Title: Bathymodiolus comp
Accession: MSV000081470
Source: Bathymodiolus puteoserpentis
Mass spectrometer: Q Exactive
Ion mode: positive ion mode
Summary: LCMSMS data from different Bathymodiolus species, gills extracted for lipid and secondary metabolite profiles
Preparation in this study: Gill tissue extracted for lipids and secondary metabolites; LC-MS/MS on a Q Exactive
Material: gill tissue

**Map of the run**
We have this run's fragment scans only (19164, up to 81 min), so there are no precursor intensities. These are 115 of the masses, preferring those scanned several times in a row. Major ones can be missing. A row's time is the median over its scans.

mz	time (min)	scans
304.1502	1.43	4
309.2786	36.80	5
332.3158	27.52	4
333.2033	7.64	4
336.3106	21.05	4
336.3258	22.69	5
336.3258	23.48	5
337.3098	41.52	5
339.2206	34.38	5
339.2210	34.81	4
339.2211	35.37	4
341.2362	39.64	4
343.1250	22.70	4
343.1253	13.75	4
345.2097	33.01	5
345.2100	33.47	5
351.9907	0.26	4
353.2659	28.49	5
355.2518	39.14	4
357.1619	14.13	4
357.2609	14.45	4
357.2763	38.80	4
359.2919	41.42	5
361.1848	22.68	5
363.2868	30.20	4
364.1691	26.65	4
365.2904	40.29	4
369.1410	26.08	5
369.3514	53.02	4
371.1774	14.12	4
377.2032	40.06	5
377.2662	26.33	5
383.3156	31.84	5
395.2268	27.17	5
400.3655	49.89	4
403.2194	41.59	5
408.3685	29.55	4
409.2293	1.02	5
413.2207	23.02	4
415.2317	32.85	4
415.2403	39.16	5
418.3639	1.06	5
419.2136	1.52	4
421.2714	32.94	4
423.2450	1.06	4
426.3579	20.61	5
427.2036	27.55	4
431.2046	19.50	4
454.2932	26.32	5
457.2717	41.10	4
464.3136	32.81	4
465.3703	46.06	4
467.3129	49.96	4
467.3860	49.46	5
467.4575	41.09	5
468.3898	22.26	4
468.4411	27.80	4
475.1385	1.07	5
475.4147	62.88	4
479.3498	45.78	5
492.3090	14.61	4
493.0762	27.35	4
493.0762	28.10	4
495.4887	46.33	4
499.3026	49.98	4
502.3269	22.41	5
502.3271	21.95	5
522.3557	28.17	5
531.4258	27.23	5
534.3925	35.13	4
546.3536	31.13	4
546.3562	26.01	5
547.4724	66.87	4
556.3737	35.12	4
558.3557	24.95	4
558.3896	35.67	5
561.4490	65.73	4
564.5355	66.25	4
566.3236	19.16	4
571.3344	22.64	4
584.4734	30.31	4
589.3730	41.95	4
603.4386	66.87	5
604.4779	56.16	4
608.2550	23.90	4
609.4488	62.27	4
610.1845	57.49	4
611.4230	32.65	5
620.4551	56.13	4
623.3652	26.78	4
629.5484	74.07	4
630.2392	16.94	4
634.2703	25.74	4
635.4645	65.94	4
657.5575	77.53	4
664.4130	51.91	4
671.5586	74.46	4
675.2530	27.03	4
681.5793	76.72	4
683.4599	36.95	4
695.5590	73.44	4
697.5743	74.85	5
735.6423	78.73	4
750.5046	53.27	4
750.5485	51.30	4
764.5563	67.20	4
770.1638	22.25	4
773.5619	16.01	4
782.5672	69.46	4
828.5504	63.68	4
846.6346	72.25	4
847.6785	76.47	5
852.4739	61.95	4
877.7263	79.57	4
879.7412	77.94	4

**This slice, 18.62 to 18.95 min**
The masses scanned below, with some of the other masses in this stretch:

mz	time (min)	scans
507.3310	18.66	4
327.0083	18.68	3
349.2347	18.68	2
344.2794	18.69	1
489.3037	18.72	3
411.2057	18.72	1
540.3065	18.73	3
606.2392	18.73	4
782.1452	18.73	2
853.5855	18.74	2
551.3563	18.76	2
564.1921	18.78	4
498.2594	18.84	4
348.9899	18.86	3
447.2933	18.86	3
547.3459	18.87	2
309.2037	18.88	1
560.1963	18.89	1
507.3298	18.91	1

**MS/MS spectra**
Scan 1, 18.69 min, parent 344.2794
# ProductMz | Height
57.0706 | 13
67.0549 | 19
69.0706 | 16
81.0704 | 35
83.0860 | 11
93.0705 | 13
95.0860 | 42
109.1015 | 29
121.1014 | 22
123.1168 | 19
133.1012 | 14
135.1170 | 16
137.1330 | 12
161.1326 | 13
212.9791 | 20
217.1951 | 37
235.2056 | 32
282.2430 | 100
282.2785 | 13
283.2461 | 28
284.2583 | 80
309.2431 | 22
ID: The ion is C19H38NO4+. Estimated probability 1.00.
Peaks:
- 57.0706 C4H9+
- 67.0549 C5H7+
- 69.0706 C5H9+
- 81.0704 C6H9+
- 83.0860 C6H11+
- 93.0705 C7H9+
- 95.0860 C7H11+
- 109.1015 C8H13+
- 121.1014 C9H13+
- 123.1168 C9H15+
- 133.1012 C10H13+
- 135.1170 C10H15+
- 137.1330 C10H17+
- 161.1326 C12H17+
- 217.1951 C16H25+
- 235.2056 C16H27O+
- 282.2430 C17H32NO2+ (loss of C2H6O2)
- 284.2583 C17H34NO2+ (loss of C2H4O2)
- 309.2431 C19H33O3+ (loss of H2O + NH3)

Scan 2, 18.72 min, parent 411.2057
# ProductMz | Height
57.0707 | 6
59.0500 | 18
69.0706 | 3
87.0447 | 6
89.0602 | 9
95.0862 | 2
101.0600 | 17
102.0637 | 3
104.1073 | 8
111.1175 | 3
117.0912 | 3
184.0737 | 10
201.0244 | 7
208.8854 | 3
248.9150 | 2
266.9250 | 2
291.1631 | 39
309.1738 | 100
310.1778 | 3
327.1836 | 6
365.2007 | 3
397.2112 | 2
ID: Formula candidates: C19H31N4O4S+, score 0.34. By mass alone: 104.1073 C5H14NO+, 101.0600 C5H9O2+, 89.0602 C4H9O2+, 87.0447 C4H7O2+.

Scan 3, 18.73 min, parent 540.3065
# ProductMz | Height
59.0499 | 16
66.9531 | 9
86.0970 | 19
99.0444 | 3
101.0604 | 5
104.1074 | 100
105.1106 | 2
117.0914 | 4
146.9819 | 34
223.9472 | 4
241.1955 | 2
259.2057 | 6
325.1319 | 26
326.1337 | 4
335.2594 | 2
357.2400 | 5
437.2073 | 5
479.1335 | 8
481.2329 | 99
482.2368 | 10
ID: Tentatively the lipid LPC 18:3 (C26H48NO7P, [M+Na]+). Estimated probability 0.52.
Peaks:
- 59.0499 C3H7O+
- 86.0970 C5H12N+
- 101.0604 C5H9O2+
- 104.1074 C5H14NO+
- 146.9819 C2H5NaO4P+
- 259.2057 C18H27O+
- 437.2073 C21H35NaO6P+ (loss of C5H13NO)
- 481.2329 C23H39NaO7P+ (loss of C3H9N)

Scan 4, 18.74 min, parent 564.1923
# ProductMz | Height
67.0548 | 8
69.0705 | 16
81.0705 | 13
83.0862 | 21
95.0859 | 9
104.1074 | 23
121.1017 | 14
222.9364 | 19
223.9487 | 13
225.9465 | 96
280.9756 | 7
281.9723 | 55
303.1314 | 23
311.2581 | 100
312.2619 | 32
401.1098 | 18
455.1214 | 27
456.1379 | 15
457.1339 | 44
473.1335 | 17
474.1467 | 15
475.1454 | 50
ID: By mass alone: 121.1017 C9H13+, 104.1074 C5H14NO+, 95.0859 C7H11+, 83.0862 C6H11+, 81.0705 C6H9+, 69.0705 C5H9+, 67.0548 C5H7+. Possible markers: 104.1074 (choline).

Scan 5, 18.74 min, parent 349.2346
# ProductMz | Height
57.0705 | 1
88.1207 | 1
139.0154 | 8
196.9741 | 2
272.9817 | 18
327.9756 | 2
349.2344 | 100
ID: The ion is C19H34NaO4+. This ion alone may not settle the call.

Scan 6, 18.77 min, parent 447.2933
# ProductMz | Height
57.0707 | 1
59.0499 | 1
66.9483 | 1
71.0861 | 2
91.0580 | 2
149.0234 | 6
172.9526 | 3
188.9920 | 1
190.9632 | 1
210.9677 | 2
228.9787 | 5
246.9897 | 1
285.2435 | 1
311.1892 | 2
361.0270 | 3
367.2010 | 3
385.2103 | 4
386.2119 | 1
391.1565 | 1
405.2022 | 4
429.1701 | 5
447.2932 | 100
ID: The ion is C21H44NaO8+. This ion alone may not settle the call.

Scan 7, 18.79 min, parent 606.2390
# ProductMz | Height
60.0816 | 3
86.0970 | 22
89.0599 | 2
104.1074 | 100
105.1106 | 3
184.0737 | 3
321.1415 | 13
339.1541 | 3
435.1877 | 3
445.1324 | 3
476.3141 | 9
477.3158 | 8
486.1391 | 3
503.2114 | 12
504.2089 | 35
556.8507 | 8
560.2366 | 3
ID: By mass alone: 104.1074 C5H14NO+, 86.0970 C5H12N+. Possible markers: 104.1074 (choline).

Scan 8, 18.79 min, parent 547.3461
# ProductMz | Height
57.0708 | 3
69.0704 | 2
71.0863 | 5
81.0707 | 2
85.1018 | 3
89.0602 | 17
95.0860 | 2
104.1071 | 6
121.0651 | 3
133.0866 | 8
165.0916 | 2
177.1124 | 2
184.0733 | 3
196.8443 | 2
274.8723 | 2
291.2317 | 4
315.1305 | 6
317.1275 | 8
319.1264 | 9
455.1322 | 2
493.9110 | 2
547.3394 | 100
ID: By mass alone: 133.0866 C6H13O3+, 121.0651 C8H9O+, 104.1071 C5H14NO+, 95.0860 C7H11+, 89.0602 C4H9O2+, 85.1018 C6H13+, 81.0707 C6H9+, 71.0863 C5H11+, 69.0704 C5H9+. Possible markers: 133.0866 (polyethylene glycol unit), 104.1071 (choline), 89.0602 (polyethylene glycol unit).

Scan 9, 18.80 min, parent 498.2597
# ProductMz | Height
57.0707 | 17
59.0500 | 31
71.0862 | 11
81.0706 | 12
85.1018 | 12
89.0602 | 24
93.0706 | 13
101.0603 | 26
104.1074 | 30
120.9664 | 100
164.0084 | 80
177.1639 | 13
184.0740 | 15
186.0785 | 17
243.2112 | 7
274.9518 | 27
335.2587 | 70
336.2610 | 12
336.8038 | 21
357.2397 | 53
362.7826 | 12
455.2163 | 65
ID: The ion is C23H42NNaO7P+. Estimated probability 0.97.
Peaks:
- 57.0707 C4H9+
- 59.0500 C3H7O+
- 71.0862 C5H11+
- 81.0706 C6H9+
- 85.1018 C6H13+
- 89.0602 C4H9O2+
- 93.0706 C7H9+
- 101.0603 C5H9O2+
- 104.1074 C5H14NO+
- 164.0084 C2H8NNaO4P+
- 177.1639 C13H21+
- 243.2112 C18H27+
- 335.2587 C21H35O3+ (loss of C2H7NNaO4P)

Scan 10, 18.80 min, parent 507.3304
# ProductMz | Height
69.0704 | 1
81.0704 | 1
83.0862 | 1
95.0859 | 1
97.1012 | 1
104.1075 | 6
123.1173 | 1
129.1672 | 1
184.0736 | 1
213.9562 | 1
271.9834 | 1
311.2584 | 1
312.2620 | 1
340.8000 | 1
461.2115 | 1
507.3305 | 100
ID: The ion is C27H48NaO7+. This ion alone may not settle the call.

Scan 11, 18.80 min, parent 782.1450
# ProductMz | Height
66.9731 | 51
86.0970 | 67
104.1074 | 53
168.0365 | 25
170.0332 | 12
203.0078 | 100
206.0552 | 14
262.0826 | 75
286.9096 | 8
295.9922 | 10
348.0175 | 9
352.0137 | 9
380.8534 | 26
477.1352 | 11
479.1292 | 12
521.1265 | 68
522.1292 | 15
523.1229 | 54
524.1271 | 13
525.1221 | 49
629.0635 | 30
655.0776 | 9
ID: By mass alone: 104.1074 C5H14NO+, 86.0970 C5H12N+. Possible markers: 104.1074 (choline), 86.0970 (leucine or isoleucine immonium).

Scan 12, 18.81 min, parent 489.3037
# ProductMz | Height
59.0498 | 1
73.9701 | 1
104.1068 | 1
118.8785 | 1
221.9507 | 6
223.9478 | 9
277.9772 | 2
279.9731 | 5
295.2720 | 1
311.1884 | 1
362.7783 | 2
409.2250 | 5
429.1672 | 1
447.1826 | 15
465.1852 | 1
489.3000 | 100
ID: By mass alone: 104.1068 C5H14NO+, 59.0498 C3H7O+.

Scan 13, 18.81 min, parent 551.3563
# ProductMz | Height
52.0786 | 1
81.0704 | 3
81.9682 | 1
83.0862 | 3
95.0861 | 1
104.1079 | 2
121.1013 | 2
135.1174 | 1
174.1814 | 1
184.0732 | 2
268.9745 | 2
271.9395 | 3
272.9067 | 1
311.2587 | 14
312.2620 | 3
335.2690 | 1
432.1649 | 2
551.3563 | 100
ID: Ion C29H52NaO8+, likely [M+Na]+ of C29H52O8; structure open. This ion alone may not settle the call. Estimated probability 0.86.
Peaks:
- 81.0704 C6H9+
- 83.0862 C6H11+
- 95.0861 C7H11+
- 121.1013 C9H13+
- 135.1174 C10H15+
- 311.2587 C19H35O3+
- 551.3563 C29H52NaO8+ precursor

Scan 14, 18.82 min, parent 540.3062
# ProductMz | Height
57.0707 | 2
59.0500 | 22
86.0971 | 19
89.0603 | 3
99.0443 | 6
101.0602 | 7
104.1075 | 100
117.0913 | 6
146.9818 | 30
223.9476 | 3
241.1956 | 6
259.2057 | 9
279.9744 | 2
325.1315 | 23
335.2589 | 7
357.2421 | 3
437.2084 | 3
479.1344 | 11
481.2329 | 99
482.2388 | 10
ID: Tentatively the lipid LPC 18:3 (C26H48NO7P, [M+Na]+). Estimated probability 0.52.
Peaks:
- 59.0500 C3H7O+
- 86.0971 C5H12N+
- 99.0443 C5H7O2+
- 101.0602 C5H9O2+
- 104.1075 C5H14NO+
- 117.0913 C6H13O2+
- 146.9818 C2H5NaO4P+
- 241.1956 C18H25+
- 259.2057 C18H27O+
- 335.2589 C21H35O3+
- 481.2329 C23H39NaO7P+ (loss of C3H9N)

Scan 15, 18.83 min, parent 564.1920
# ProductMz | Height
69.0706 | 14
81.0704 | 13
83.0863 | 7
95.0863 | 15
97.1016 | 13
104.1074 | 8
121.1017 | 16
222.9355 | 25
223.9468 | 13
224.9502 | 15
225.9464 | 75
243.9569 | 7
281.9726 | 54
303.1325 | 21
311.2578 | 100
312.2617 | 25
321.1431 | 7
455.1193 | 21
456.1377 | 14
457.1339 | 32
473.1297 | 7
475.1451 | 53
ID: By mass alone: 121.1017 C9H13+, 104.1074 C5H14NO+, 97.1016 C7H13+, 95.0863 C7H11+, 83.0863 C6H11+, 81.0704 C6H9+, 69.0706 C5H9+.

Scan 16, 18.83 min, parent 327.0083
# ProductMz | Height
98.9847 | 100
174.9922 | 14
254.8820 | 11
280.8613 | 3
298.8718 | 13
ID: Tentative composition C9H19Cl3O4P+.

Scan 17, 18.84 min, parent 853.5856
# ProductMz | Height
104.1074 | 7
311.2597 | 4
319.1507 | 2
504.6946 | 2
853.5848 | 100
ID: Tentative composition C42H86NaO15+. This ion alone may not settle the call.

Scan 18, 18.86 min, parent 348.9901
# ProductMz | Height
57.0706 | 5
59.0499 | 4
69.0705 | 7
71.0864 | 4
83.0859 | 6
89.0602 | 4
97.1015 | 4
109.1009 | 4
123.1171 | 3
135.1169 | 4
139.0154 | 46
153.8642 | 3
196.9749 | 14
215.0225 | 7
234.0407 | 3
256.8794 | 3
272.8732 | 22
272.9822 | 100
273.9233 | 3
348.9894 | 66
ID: Likely Tris(1-chloro-2-propyl)phosphate, CC(CCl)OP(=O)(OC(C)CCl)OC(C)CCl or a close isomer (C9H18Cl3O4P, [M+Na]+). Estimated probability 0.80. Class: Organic phosphoric acids and derivatives.
Peaks:
- 57.0706 C4H9+
- 69.0705 C5H9+
- 71.0864 C5H11+
- 83.0859 C6H11+
- 97.1015 C7H13+
- 348.9894 C9H18Cl3NaO4P+ precursor
Ranked candidates for C9H18Cl3O4P [M+Na]+:
- Tris(1-chloro-2-propyl)phosphate, CC(CCl)OP(=O)(OC(C)CCl)OC(C)CCl (47%)
- Tris(3-chloropropyl) phosphate, O=P(OCCCCl)(OCCCCl)OCCCCl (9%)
- Tris(2-chloropropyl) phosphate, CC(Cl)COP(=O)(OCC(C)Cl)OCC(C)Cl (6%)
- bis(1-chloropropan-2-yl) 2-chloropropyl phosphate, CC(Cl)COP(=O)(OC(C)CCl)OC(C)CCl (5%)
- other (33%)

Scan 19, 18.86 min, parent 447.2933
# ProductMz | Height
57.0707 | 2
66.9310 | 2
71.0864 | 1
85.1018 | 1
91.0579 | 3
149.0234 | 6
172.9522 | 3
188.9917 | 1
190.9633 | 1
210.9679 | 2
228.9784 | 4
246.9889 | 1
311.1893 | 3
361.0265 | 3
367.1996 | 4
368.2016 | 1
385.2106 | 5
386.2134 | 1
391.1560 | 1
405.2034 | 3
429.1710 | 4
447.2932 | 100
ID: The ion is C21H44NaO8+. This ion alone may not settle the call.

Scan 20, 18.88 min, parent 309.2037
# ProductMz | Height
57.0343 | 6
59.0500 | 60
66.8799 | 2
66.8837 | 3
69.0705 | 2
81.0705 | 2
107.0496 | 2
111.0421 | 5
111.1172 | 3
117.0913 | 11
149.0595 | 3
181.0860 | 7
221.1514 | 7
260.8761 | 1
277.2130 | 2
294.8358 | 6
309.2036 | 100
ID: [M+Na]+ of C16H30O4; best candidate, uncertain: 2,2,4-Trimethyl-1,3-pentadienol diisobutyrate, CC(C)C(=O)OCC(C)(C)C(OC(=O)C(C)C)C(C)C. Estimated probability 0.51.
Peaks:
- 57.0343 C3H5O+
- 59.0500 C3H7O+
- 111.0421 C4H8NaO2+ (loss of C12H22O2)
- 111.1172 C8H15+ (loss of C8H15NaO4)
- 117.0913 C6H13O2+ (loss of C10H17NaO2)
- 221.1514 C12H22NaO2+ (loss of C4H8O2)
- 309.2036 C16H30NaO4+ precursor
Ranked candidates for C16H30O4 [M+Na]+:
- 2,2,4-Trimethyl-1,3-pentadienol diisobutyrate, CC(C)C(=O)OCC(C)(C)C(OC(=O)C(C)C)C(C)C (51%)
- other (49%)

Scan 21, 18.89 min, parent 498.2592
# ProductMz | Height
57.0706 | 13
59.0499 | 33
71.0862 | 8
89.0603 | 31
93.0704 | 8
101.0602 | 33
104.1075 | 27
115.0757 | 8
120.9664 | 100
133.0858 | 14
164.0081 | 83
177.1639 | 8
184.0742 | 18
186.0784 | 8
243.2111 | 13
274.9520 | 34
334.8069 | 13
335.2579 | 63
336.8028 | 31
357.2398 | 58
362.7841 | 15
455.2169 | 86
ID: The ion is C23H42NNaO7P+. Estimated probability 0.97.
Peaks:
- 57.0706 C4H9+
- 59.0499 C3H7O+
- 71.0862 C5H11+
- 89.0603 C4H9O2+
- 93.0704 C7H9+
- 101.0602 C5H9O2+
- 104.1075 C5H14NO+
- 115.0757 C6H11O2+
- 133.0858 C6H13O3+
- 164.0081 C2H8NNaO4P+
- 177.1639 C13H21+
- 243.2111 C18H27+
- 335.2579 C19H36NaO3+ (loss of C4H6NO4P)
- 455.2169 C21H37NaO7P+ (loss of C2H5N)

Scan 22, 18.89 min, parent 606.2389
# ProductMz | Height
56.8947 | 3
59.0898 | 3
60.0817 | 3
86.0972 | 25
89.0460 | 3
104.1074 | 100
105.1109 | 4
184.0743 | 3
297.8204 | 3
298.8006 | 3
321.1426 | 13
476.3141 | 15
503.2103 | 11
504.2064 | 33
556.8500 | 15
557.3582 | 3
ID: By mass alone: 104.1074 C5H14NO+, 86.0972 C5H12N+. Possible markers: 104.1074 (choline).

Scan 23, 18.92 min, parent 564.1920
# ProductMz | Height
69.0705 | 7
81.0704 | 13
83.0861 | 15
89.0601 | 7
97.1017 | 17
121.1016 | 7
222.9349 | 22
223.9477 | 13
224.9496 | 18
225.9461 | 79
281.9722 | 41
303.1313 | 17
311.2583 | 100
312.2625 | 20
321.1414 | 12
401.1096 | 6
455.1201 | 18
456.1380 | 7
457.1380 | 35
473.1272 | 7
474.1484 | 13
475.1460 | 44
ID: By mass alone: 121.1016 C9H13+, 97.1017 C7H13+, 89.0601 C4H9O2+, 83.0861 C6H11+, 81.0704 C6H9+, 69.0705 C5H9+.

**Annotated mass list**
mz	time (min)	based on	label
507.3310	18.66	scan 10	probably C27H48NaO7+
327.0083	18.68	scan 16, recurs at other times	tentatively C9H19Cl3O4P+ (perhaps background, or a peak's tail)
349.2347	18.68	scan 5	probably C19H34NaO4+
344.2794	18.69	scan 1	C19H38NO4+
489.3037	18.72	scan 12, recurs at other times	unknown (perhaps background, or a peak's tail)
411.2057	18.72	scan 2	unknown
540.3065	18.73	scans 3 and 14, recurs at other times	tentatively LPC 18:3, C26H48NO7P [M+Na]+ (perhaps background, or a peak's tail)
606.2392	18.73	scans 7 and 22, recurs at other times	unknown (perhaps background, or a peak's tail)
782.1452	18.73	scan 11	unknown
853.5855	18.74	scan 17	tentatively C42H86NaO15+
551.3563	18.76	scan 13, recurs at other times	probably C29H52O8 [M+Na]+ (perhaps background, or a peak's tail)
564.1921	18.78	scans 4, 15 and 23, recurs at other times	unknown (perhaps background, or a peak's tail)
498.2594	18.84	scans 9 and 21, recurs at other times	C23H42NNaO7P+ (perhaps background, or a peak's tail)
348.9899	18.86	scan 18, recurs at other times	likely Tris(1-chloro-2-propyl)phosphate or an isomer, C9H18Cl3O4P [M+Na]+, usually a lab contaminant (perhaps background, or a peak's tail)
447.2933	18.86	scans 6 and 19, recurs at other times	probably C21H44NaO8+ (perhaps background, or a peak's tail)
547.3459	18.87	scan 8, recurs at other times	unknown (perhaps background, or a peak's tail)
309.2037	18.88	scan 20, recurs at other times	tentatively 2,2,4-Trimethyl-1,3-pentadienol diisobutyrate, C16H30O4 [M+Na]+, usually a lab contaminant (perhaps background, or a peak's tail)
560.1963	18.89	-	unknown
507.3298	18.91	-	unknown